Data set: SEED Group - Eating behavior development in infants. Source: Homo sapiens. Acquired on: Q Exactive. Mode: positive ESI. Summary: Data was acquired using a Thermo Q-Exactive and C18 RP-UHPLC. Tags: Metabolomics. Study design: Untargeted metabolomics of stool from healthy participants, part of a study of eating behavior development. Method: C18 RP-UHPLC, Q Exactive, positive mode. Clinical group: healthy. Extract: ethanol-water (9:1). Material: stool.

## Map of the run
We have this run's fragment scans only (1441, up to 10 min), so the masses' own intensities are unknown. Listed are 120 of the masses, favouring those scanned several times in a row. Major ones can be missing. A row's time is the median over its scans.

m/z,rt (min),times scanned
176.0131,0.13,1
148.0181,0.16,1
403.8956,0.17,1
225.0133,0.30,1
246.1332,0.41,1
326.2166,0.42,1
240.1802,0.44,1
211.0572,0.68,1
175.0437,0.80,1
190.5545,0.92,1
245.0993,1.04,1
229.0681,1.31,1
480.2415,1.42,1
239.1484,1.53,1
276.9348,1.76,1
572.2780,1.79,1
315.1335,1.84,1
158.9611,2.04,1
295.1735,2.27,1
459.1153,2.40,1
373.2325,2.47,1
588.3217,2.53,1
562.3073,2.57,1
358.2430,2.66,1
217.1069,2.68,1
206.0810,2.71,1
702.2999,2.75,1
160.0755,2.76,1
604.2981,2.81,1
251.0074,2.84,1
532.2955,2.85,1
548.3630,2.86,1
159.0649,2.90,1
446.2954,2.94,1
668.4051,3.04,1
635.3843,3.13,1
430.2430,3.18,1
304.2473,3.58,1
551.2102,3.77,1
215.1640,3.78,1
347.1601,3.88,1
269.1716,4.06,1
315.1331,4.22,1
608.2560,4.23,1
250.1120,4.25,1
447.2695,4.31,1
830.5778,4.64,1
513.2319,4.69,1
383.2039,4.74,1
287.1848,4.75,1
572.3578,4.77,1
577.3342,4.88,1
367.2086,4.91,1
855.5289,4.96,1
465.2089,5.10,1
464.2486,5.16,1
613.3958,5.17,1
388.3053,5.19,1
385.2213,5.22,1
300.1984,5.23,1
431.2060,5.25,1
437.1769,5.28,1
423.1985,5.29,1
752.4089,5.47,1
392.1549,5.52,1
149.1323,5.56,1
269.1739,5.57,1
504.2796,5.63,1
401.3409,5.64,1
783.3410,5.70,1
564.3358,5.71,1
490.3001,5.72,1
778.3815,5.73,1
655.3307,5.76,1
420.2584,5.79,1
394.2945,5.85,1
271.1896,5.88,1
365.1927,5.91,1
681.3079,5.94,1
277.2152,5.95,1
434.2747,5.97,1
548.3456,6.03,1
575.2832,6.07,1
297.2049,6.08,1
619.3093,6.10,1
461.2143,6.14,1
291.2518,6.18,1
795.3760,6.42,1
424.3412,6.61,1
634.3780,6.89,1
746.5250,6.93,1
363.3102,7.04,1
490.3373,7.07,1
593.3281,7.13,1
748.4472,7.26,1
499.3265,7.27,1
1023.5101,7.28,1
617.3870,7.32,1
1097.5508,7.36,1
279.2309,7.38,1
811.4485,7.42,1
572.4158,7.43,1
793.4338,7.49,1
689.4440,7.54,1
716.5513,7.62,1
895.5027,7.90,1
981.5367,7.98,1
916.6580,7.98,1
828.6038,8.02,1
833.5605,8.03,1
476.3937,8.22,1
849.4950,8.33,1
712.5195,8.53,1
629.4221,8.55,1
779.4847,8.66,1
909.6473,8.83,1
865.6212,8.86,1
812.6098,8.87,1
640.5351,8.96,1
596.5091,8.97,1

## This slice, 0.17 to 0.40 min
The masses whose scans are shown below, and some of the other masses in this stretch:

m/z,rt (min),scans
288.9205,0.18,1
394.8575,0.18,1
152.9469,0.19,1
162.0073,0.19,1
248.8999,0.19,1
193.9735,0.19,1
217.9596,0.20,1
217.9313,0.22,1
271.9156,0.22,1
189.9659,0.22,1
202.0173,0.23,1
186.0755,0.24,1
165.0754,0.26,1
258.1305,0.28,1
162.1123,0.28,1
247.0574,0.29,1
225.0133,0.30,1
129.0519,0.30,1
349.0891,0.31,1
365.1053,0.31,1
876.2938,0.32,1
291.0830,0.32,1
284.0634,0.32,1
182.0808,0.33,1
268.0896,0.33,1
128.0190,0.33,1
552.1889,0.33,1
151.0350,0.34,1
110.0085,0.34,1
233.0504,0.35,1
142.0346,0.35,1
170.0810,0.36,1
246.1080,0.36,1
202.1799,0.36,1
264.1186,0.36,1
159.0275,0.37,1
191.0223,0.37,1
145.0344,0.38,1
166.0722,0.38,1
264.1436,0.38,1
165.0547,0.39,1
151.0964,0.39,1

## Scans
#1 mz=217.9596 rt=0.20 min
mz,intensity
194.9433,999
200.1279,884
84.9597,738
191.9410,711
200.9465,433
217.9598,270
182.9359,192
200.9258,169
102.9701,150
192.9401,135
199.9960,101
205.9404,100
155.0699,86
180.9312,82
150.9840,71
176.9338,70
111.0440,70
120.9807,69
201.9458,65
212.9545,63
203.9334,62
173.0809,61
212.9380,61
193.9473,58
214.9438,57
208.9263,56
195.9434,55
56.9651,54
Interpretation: Likely inorganic or metal-containing ion. (p = 0.80)

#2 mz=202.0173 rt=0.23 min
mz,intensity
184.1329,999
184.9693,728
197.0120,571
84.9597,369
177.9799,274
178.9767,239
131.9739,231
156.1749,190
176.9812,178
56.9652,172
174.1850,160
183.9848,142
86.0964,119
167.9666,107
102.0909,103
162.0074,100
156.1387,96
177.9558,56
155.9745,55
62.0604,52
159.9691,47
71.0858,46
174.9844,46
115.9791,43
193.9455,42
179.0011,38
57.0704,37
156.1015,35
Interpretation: Not annotated.

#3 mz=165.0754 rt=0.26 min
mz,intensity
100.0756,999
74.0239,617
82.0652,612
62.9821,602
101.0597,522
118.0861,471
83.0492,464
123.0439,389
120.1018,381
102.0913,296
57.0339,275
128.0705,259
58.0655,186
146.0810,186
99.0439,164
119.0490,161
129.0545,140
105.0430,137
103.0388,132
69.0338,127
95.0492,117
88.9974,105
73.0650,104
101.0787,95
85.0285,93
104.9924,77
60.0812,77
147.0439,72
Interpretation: Ion formula C6H13O5+; adduct and structure open.

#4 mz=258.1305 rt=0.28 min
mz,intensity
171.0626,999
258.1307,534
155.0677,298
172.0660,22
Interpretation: Ion formula C10H21NNaO5+; adduct and structure open. This scan alone may not settle the call. (p = 0.91).
Peak assignments: 155.0677 C6H12NaO3+; 171.0626 C6H12NaO4+ loss of C4H9NO; 258.1307 precursor

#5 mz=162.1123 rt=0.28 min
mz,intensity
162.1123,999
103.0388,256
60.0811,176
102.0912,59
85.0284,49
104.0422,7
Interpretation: Ion formula C7H16NO3+; adduct and structure open. (p = 1.00).
Peak assignments: 60.0811 C3H10N+; 85.0284 C4H5O2+; 102.0912 C5H12NO+ loss of C2H4O2; 103.0388 C4H7O3+ loss of C3H9N; 162.1123 precursor

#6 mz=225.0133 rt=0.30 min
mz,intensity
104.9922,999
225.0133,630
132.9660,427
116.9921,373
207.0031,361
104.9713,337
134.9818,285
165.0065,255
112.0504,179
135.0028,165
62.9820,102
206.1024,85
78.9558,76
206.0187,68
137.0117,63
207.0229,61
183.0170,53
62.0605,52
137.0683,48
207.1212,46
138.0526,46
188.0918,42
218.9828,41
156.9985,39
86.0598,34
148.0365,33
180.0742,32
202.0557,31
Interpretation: Tentative composition C4H11NaO7P+. This scan alone may not settle the call.

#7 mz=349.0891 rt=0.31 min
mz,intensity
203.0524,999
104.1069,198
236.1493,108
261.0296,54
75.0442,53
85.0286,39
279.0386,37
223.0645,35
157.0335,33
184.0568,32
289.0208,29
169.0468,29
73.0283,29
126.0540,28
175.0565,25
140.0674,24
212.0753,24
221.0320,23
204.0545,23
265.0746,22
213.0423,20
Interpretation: Tentative composition C15H18NaO8+. (p = 0.84).
Peak assignments: 75.0442 C3H7O2+; 203.0524 C6H12NaO6+

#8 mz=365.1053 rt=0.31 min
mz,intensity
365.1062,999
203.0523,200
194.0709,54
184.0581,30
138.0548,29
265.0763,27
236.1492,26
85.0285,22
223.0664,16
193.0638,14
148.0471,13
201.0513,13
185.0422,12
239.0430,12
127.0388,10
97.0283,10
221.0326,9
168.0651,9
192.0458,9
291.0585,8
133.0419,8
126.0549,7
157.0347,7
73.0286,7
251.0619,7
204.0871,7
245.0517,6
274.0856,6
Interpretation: Ion formula C12H22NaO11+; adduct and structure open. (p = 1.00). Likely class: Organooxygen compounds.
Peak assignments: 85.0285 C4H5O2+; 97.0283 C5H5O2+; 127.0388 C6H7O3+; 185.0422 C6H10NaO5+; 203.0523 C6H12NaO6+; 365.1062 precursor

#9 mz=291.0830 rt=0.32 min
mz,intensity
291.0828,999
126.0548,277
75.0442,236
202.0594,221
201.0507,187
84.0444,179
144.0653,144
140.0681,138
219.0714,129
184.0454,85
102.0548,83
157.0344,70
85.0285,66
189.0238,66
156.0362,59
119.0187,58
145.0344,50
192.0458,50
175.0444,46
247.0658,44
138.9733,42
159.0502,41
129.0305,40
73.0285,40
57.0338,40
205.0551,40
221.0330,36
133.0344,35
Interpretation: Mass differences fit C6H10O5 to 129.0305. Fragments with one fitting formula: 144.0653 C6H10NO3+, 126.0548 C6H8NO2+, 102.0548 C4H8NO2+, 85.0285 C4H5O2+, 84.0444 C4H6NO+, 75.0442 C3H7O2+, 73.0285 C3H5O2+, 57.0338 C3H5O+. Often a marker: 84.0444 (glutamate or glutamine fragment); isomers are possible.

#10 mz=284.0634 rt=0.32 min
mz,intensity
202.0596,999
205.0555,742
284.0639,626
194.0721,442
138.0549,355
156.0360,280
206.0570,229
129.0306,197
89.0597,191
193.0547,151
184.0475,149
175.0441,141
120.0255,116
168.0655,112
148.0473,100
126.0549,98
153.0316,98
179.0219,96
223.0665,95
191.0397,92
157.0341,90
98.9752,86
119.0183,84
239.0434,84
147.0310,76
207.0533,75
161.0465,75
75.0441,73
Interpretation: Fragments with one fitting formula: 168.0655 C8H10NO3+, 138.0549 C7H8NO2+, 126.0549 C6H8NO2+, 89.0597 C4H9O2+, 75.0441 C3H7O2+. Often a marker: 89.0597 (polyethylene glycol unit); isomers are possible.

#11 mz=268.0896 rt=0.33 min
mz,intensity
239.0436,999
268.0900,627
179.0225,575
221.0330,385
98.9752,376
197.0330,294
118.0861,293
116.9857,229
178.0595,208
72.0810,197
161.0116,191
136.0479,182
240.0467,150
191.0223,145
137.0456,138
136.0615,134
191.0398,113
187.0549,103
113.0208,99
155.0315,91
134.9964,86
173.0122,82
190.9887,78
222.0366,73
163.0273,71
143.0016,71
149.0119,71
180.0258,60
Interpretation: Ion formula C9H15N3NaO5+; adduct and structure open. This scan alone may not settle the call.

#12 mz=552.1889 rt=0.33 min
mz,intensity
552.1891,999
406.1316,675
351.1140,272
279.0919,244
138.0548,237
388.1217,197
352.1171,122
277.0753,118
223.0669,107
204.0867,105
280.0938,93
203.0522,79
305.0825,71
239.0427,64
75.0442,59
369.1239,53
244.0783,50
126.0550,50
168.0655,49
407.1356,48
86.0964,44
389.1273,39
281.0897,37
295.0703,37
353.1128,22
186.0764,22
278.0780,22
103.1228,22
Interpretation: Likely formula C20H35NO15 ([M+Na]+, ion C20H35NNaO15+). (p = 1.00).
Peak assignments: 75.0442 C3H7O2+; 86.0964 C5H12N+; 126.0550 C6H8NO2+; 138.0548 C7H8NO2+; 168.0655 C8H10NO3+; 203.0522 C6H12NaO6+; 204.0867 C8H14NO5+; 244.0783 C8H15NNaO6+; 277.0753 C7H17O11+; 351.1140 C10H23O13+; 388.1217 C14H23NNaO10+; 406.1316 C14H25NNaO11+; 552.1891 precursor

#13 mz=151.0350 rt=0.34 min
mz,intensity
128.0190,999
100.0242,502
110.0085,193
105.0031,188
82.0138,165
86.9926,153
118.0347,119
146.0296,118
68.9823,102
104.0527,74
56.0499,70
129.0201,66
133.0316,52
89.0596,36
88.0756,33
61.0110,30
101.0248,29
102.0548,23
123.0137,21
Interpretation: Probably not a sample metabolite as such: magnesium adduct ion, MgC5H7N2O2+. (p = 0.79)

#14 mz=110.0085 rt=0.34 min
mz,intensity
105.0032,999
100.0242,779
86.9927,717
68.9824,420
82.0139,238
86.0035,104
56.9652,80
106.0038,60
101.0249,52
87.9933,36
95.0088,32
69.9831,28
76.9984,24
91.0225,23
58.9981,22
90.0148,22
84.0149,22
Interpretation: Probably not a sample metabolite as such: magnesium adduct ion, MgC3H4NO2+. (p = 0.96)

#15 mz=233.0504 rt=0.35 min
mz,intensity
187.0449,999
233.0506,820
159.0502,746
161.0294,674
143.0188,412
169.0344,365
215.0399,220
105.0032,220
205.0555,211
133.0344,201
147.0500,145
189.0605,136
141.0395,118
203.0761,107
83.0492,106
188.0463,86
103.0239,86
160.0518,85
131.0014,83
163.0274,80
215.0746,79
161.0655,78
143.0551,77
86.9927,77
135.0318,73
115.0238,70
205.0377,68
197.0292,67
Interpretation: Mass differences fit H2O to 215.0399, CH2O2 to 187.0449, CH2O2 + H2O to 169.0344, C2H2O3 to 159.0502.

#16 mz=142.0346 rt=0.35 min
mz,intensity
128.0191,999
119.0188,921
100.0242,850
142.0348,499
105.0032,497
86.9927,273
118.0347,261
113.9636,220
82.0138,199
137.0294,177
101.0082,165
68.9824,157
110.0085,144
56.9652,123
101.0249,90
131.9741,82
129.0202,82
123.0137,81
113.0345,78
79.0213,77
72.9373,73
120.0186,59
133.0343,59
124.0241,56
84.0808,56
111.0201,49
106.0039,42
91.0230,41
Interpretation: Mass differences fit CH4O to 110.0085, C2H2O to 100.0242, C2H4O2 to 82.0138.

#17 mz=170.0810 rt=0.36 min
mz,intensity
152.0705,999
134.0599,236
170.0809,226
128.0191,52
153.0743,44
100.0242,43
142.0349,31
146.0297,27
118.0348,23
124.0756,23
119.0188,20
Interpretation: Likely formula C8H11NO3 ([M+H]+, ion C8H12NO3+). This scan alone may not settle the call. (p = 0.90).
Peak assignments: 134.0599 C8H8NO+ loss of 2 H2O; 152.0705 C8H10NO2+ loss of H2O; 170.0809 precursor

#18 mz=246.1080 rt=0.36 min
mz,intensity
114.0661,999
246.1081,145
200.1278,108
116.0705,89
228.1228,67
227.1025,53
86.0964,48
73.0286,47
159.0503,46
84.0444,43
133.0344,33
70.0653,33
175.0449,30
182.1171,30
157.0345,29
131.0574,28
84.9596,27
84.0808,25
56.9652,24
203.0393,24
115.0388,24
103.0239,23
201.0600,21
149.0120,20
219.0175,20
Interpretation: Tentative composition C9H16N3O5+. (p = 0.63).
Peak assignments: 73.0286 C3H5O2+; 84.0444 C4H6NO+; 86.0964 C5H12N+; 114.0661 C4H8N3O+; 246.1081 precursor

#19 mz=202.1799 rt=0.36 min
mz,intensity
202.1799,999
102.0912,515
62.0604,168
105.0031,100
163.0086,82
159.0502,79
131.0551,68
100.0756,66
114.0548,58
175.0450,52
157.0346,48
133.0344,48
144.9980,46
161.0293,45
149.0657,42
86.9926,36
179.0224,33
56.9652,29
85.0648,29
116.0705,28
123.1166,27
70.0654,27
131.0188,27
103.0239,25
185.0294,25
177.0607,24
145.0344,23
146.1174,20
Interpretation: Likely formula C11H23NO2 ([M+H]+, ion C11H24NO2+). (p = 0.72).
Ranked candidates for C11H23NO2 [M+H]+: 0.21 4-Hydroxy-1-(2-hydroxyethyl)-2,2,6,6-tetramethylpiperidine, CC1(C)CC(O)CC(C)(C)N1CCO; 0.79 none of these
Peak assignments: 62.0604 C2H8NO+; 70.0654 C4H8N+; 85.0648 C5H9O+; 100.0756 C5H10NO+; 102.0912 C5H12NO+; 116.0705 C5H10NO2+ loss of C6H14; 123.1166 C9H15+; 202.1799 precursor

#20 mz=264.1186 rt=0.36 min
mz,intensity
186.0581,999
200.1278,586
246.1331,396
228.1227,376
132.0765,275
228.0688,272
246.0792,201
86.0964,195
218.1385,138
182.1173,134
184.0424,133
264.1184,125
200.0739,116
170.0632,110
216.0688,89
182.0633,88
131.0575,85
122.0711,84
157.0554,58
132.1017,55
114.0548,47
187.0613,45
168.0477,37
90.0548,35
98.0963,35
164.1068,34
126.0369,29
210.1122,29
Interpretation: Tentative composition C9H18N3O6+. This ion alone may not settle the call. Much of the strong signal is not assigned to this ion.

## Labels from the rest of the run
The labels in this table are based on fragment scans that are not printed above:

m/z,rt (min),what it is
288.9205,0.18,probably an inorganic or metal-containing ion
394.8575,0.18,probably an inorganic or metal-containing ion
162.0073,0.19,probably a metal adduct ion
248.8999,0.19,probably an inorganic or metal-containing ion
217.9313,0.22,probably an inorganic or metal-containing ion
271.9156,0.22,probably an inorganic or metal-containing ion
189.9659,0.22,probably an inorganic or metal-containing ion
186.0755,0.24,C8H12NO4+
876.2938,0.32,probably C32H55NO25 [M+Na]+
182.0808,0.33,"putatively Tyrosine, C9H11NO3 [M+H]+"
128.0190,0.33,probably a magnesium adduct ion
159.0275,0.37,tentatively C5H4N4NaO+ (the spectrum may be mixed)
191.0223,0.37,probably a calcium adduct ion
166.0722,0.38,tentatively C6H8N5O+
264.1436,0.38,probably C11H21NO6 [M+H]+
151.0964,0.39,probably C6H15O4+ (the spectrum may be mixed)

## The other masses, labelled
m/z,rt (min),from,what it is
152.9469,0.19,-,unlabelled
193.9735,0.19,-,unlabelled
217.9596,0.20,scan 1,probably an inorganic or metal-containing ion
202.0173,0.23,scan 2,unlabelled
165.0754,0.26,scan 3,probably C6H13O5+
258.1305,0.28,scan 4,probably C10H21NNaO5+
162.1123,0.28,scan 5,C7H16NO3+
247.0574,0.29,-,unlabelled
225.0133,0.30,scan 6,tentatively C4H11NaO7P+
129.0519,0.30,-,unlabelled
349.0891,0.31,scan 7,tentatively C15H18NaO8+
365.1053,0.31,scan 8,C12H22NaO11+
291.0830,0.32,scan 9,unlabelled
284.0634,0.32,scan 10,unlabelled
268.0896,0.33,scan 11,probably C9H15N3NaO5+
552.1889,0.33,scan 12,probably C20H35NO15 [M+Na]+
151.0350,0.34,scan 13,probably a magnesium adduct ion
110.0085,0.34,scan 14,probably a magnesium adduct ion
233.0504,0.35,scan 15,unlabelled
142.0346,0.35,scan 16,unlabelled
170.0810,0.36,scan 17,probably C8H11NO3 [M+H]+
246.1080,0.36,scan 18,tentatively C9H16N3O5+
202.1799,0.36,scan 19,probably C11H23NO2 [M+H]+
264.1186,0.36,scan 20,tentatively C9H18N3O6+ (the spectrum may be mixed)
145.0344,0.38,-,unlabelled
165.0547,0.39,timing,probably [M+H-NH3]+ of the molecule that gives 182.0808 (putatively Tyrosine)

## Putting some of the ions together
- At 0.33 min, 2 masses probably come from one molecule, putatively Tyrosine (C9H11NO3): 182.0808 [M+H]+ and 165.0547 [M+H-NH3]+.